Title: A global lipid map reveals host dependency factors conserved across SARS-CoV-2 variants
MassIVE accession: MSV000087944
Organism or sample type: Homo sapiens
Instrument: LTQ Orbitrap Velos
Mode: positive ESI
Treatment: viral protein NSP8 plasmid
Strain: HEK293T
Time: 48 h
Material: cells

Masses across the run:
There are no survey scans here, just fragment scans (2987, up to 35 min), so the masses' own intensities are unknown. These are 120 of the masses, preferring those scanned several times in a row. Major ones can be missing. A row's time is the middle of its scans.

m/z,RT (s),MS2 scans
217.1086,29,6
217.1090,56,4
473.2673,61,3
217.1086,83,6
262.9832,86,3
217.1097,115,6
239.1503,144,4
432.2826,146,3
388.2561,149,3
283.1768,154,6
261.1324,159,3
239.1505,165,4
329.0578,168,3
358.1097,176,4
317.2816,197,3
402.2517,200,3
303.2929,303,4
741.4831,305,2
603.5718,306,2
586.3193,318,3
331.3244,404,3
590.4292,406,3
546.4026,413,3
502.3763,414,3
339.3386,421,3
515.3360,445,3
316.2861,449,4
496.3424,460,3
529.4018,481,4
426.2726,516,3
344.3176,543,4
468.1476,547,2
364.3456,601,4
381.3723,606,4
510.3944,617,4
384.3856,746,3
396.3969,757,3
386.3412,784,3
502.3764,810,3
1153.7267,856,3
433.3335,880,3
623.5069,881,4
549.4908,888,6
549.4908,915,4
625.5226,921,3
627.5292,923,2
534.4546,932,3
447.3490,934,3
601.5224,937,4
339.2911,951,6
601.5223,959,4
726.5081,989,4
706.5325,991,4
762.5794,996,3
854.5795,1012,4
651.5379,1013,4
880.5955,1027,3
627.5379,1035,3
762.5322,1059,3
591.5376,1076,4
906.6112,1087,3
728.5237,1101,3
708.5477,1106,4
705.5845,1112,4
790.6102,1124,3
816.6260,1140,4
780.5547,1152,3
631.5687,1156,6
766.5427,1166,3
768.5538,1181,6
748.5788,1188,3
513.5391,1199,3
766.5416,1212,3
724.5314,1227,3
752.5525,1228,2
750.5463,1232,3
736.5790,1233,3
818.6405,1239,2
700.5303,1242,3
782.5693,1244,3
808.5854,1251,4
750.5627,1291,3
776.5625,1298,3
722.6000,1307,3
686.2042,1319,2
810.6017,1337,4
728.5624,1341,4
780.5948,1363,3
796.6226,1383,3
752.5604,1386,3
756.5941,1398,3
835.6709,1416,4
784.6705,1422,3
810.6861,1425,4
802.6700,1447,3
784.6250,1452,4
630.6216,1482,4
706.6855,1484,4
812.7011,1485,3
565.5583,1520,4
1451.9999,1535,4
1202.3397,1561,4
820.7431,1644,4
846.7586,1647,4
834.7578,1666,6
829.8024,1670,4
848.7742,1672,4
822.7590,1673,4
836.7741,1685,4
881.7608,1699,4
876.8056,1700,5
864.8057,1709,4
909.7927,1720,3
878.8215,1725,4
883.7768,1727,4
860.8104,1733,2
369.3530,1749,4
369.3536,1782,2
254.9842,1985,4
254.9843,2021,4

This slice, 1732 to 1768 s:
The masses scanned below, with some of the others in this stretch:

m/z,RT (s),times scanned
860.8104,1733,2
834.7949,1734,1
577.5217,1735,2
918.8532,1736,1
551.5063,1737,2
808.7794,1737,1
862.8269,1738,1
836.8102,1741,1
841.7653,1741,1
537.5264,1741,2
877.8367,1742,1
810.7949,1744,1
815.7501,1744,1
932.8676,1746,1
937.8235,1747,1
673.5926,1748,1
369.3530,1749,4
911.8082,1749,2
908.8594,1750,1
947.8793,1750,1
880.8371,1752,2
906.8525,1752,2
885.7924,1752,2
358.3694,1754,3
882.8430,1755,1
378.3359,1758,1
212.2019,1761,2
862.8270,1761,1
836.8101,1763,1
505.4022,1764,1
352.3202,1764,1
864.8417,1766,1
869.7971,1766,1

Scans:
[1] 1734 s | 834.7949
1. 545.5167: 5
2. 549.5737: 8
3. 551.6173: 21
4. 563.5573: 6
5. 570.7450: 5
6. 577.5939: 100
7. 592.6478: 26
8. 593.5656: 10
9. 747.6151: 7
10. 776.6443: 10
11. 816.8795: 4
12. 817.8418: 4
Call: Ion formula probably C53H104NO5+.
Peak assignments: 545.5167: C33H69O5+; 551.6173: C38H79O+; 577.5939: C39H77O2+

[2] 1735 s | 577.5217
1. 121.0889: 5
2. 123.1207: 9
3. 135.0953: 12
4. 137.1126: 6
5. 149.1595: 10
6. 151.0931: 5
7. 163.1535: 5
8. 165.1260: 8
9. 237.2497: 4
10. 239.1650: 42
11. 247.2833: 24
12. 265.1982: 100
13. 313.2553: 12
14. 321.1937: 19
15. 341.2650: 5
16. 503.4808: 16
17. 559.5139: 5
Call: Ion formula probably C37H69O4+. A better scan would help confirm this. Some main peaks are unassigned, so the spectrum may be mixed.

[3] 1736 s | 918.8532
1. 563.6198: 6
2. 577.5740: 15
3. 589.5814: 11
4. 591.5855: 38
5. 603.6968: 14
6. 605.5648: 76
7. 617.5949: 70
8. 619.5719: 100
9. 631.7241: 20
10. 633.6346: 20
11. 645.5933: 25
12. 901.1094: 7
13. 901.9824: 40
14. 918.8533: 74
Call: Ion formula C58H112NO6+; adduct and structure open.

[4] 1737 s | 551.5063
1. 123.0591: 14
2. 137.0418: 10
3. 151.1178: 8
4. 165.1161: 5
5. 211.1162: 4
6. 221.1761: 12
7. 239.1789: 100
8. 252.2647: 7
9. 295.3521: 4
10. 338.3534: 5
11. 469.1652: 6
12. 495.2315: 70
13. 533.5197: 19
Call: Ion formula probably C35H67O4+. A better scan would help confirm this.

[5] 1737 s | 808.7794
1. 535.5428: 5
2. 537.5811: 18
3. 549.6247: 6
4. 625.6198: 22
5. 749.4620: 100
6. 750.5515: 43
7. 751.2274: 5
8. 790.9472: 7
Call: Ion formula probably C51H102NO5+. Some main peaks are unassigned, so the spectrum may be mixed.

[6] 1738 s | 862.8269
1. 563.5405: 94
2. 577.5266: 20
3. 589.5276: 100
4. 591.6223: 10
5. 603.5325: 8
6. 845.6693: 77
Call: Ion formula probably C55H108NO5+. Some main peaks are unassigned, so the spectrum may be mixed.

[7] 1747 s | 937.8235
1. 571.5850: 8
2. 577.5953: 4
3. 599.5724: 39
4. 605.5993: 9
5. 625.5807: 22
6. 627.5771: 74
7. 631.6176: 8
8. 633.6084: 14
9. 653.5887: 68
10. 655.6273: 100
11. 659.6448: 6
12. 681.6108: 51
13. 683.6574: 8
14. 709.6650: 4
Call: Ion C59H110NaO6+, likely [M+Na]+ of C59H110O6; structure open. Class: Glycerolipids. A better scan would help confirm this.
Peak assignments: 571.5850: C40H75O+; 577.5953: C39H77O2+; 625.5807: C39H77O5+; 655.6273: C41H83O5+; 683.6574: C43H87O5+

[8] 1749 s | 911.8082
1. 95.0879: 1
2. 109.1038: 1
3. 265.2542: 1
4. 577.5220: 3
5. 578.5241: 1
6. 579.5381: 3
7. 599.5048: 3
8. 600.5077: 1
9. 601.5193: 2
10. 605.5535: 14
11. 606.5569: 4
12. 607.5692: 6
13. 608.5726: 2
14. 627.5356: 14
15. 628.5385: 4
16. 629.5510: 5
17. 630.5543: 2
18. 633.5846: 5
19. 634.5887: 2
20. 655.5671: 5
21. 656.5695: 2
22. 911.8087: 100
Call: Ion C57H108NaO6+, likely [M+Na]+ of C57H108O6; structure open.
Peak assignments: 265.2542: C18H33O+; 579.5381: C37H71O4+; 599.5048: C37H68NaO4+; 601.5193: C37H70NaO4+; 627.5356: C39H72NaO4+; 629.5510: C39H74NaO4+; 655.5671: C41H76NaO4+; 911.8087: C57H108NaO6+ precursor

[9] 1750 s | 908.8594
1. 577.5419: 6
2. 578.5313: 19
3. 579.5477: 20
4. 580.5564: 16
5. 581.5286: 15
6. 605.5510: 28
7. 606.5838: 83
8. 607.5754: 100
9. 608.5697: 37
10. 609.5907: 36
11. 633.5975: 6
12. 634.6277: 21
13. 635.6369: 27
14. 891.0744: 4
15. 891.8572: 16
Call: Ion formula C57H112NO6+; adduct and structure open. What was isolated is the M+2 isotope of that ion.

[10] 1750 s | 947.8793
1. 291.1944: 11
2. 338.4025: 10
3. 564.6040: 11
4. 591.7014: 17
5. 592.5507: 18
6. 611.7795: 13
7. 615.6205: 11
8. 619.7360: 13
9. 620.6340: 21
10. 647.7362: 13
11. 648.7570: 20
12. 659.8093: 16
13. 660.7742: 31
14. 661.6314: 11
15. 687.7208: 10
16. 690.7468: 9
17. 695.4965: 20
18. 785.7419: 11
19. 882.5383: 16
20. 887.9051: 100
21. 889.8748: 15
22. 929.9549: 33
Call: Ion formula probably C59H115N2O6+. This ion alone may not settle the call.

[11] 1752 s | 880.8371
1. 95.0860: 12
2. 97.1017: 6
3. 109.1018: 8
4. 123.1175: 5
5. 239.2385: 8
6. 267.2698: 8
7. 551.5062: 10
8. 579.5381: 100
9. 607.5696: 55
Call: triacylglycerol; TG 52:0; C55H106O6; [M+NH4]+.
Peak assignments: 95.0860: C7H11+; 97.1017: C7H13+; 109.1018: C8H13+; 123.1175: C9H15+; 239.2385: C16H31O+; 267.2698: C18H35O+; 551.5062: C35H67O4+; 579.5381: C37H71O4+; 607.5696: C39H75O4+

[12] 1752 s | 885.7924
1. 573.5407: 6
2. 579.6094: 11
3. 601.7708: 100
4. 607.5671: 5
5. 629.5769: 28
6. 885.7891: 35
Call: Elutes with scan 11, and the two masses fit one molecule, C55H106O6, as [M+NH4]+ there and [M+Na]+ here. That would make the ion C55H106NaO6+.

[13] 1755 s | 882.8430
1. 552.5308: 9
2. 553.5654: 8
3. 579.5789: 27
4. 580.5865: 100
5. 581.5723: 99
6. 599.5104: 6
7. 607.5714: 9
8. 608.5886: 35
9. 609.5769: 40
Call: Ion formula probably C55H110NO6+. What was isolated is the M+2 isotope of that ion.

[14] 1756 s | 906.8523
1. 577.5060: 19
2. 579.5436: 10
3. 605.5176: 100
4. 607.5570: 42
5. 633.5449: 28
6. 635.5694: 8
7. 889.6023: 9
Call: Elutes with scan 8, and together they fit one molecule, C57H108O6, as [M+Na]+ there and [M+NH4]+ here. The ion is then C57H112NO6+.

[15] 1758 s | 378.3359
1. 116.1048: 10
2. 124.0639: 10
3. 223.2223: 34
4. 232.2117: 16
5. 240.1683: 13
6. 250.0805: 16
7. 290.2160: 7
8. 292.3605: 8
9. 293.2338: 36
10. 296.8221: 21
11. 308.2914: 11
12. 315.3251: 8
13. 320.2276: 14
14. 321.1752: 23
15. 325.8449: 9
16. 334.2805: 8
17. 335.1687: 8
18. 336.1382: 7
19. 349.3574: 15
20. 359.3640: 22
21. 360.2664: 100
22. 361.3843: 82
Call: Ion formula C22H45NNaO2+; adduct and structure open. This ion alone may not settle the call. Some main peaks are unassigned, so the spectrum may be mixed.

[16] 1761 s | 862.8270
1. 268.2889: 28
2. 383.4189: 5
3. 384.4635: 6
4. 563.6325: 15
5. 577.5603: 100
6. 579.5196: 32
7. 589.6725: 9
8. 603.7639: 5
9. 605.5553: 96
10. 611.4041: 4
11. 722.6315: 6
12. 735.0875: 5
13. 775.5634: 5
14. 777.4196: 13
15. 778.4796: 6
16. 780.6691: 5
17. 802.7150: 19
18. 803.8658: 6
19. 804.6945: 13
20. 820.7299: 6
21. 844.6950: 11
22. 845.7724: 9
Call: Ion formula probably C55H108NO5+.
Peak assignments: 577.5603: C38H73O3+; 605.5553: C39H73O4+

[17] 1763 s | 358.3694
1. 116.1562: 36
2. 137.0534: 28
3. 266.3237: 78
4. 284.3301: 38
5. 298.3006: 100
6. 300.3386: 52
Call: Ion formula probably C22H48NO2+. Some main peaks are unassigned, so the spectrum may be mixed.

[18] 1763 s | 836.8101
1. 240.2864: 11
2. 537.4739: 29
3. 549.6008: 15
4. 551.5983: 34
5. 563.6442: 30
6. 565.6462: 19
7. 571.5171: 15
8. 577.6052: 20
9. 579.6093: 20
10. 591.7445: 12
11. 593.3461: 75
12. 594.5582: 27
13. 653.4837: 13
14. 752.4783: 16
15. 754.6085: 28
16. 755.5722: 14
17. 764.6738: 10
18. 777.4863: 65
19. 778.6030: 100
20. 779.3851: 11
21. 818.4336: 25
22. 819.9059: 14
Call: Ion formula probably C53H106NO5+.

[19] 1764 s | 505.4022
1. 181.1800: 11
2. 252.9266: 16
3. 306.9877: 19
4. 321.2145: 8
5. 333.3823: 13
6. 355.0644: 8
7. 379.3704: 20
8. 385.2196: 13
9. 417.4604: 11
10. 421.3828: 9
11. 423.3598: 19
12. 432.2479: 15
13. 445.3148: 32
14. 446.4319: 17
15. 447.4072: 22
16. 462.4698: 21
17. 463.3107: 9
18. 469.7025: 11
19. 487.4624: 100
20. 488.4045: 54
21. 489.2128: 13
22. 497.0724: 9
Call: Ion formula probably C30H53N2O4+. A better scan would help confirm this. Some main peaks are unassigned, so the spectrum may be mixed.

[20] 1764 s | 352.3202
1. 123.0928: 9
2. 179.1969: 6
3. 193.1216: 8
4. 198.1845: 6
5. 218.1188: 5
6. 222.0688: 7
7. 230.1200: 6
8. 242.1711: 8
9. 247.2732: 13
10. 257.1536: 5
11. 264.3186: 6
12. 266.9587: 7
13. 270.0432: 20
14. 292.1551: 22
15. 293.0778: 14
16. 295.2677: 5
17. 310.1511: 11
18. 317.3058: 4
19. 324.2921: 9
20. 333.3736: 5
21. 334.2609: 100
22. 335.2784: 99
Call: Ion formula probably C20H43NNaO2+. This ion alone may not settle the call. Some main peaks are unassigned, so the spectrum may be mixed.

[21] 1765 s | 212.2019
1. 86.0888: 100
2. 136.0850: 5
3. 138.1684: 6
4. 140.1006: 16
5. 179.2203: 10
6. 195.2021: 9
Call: Ion formula probably C13H26NO+. A better scan would help confirm this. Some main peaks are unassigned, so the spectrum may be mixed.

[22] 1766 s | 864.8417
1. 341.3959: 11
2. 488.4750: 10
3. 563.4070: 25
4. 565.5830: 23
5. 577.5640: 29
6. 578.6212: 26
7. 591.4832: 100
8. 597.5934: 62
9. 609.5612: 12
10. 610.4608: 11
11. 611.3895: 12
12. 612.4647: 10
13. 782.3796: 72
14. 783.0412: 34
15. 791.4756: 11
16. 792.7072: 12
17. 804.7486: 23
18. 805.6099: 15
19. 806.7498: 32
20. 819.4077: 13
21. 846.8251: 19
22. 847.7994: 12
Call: Ion formula probably C55H110NO5+.

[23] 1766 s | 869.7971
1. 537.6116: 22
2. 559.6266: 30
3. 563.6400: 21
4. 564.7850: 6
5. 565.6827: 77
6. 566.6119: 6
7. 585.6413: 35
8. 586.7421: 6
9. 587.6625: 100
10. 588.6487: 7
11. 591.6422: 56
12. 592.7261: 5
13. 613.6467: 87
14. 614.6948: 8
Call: Ion formula probably C55H106NaO5+. This ion alone may not settle the call.

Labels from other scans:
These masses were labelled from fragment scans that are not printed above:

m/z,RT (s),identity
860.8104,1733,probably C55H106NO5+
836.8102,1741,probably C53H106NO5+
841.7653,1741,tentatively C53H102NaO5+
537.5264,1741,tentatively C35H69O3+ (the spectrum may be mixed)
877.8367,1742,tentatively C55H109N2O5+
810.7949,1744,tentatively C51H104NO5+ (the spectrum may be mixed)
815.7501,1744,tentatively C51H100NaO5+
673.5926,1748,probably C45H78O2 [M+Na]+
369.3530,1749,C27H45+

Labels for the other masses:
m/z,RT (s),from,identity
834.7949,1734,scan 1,tentatively C53H104NO5+
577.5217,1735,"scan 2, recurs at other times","tentatively C37H69O4+ (the spectrum may be mixed) (perhaps background, or a peak's tail)"
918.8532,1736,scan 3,probably C58H112NO6+
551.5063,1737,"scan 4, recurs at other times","tentatively C35H67O4+ (perhaps background, or a peak's tail)"
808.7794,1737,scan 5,tentatively C51H102NO5+ (the spectrum may be mixed)
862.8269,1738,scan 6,tentatively C55H108NO5+ (the spectrum may be mixed)
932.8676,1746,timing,probably [M+NH4]+ of the molecule that gives 937.8235 (C59H110O6)
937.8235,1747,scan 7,probably C59H110O6 [M+Na]+
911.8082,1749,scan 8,probably C57H108O6 [M+Na]+
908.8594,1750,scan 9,perhaps an isotope peak of C57H112NO6+
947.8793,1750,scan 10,tentatively C59H115N2O6+
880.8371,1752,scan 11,"TG 52:0, C55H106O6 [M+NH4]+"
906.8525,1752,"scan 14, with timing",probably [M+NH4]+ of the molecule that gives 911.8082 (C57H108O6)
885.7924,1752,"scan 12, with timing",probably [M+Na]+ of the molecule that gives 880.8371 (TG 52:0)
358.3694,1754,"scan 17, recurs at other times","tentatively C22H48NO2+ (the spectrum may be mixed) (perhaps background, or a peak's tail)"
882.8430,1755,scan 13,perhaps an isotope peak of C55H110NO6+
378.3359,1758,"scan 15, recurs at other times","probably C22H45NNaO2+ (the spectrum may be mixed) (perhaps background, or a peak's tail)"
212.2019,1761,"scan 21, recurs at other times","tentatively C13H26NO+ (the spectrum may be mixed) (perhaps background, or a peak's tail)"
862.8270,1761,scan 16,tentatively C55H108NO5+
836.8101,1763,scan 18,tentatively C53H106NO5+
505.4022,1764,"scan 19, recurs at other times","tentatively C30H53N2O4+ (the spectrum may be mixed) (perhaps background, or a peak's tail)"
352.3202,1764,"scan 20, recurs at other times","tentatively C20H43NNaO2+ (the spectrum may be mixed) (perhaps background, or a peak's tail)"
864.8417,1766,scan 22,tentatively C55H110NO5+
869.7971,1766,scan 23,tentatively C55H106NaO5+

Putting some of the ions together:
- At 1747 s, 2 masses probably come from one molecule, C59H110O6: 937.8235 [M+Na]+ and 932.8676 [M+NH4]+.
- At 1749 s, 2 masses probably come from one molecule, C57H108O6: 911.8082 [M+Na]+ and 906.8525 [M+NH4]+.
- At 1752 s, 2 masses probably come from one molecule, TG 52:0 (C55H106O6): 880.8371 [M+NH4]+ and 885.7924 [M+Na]+.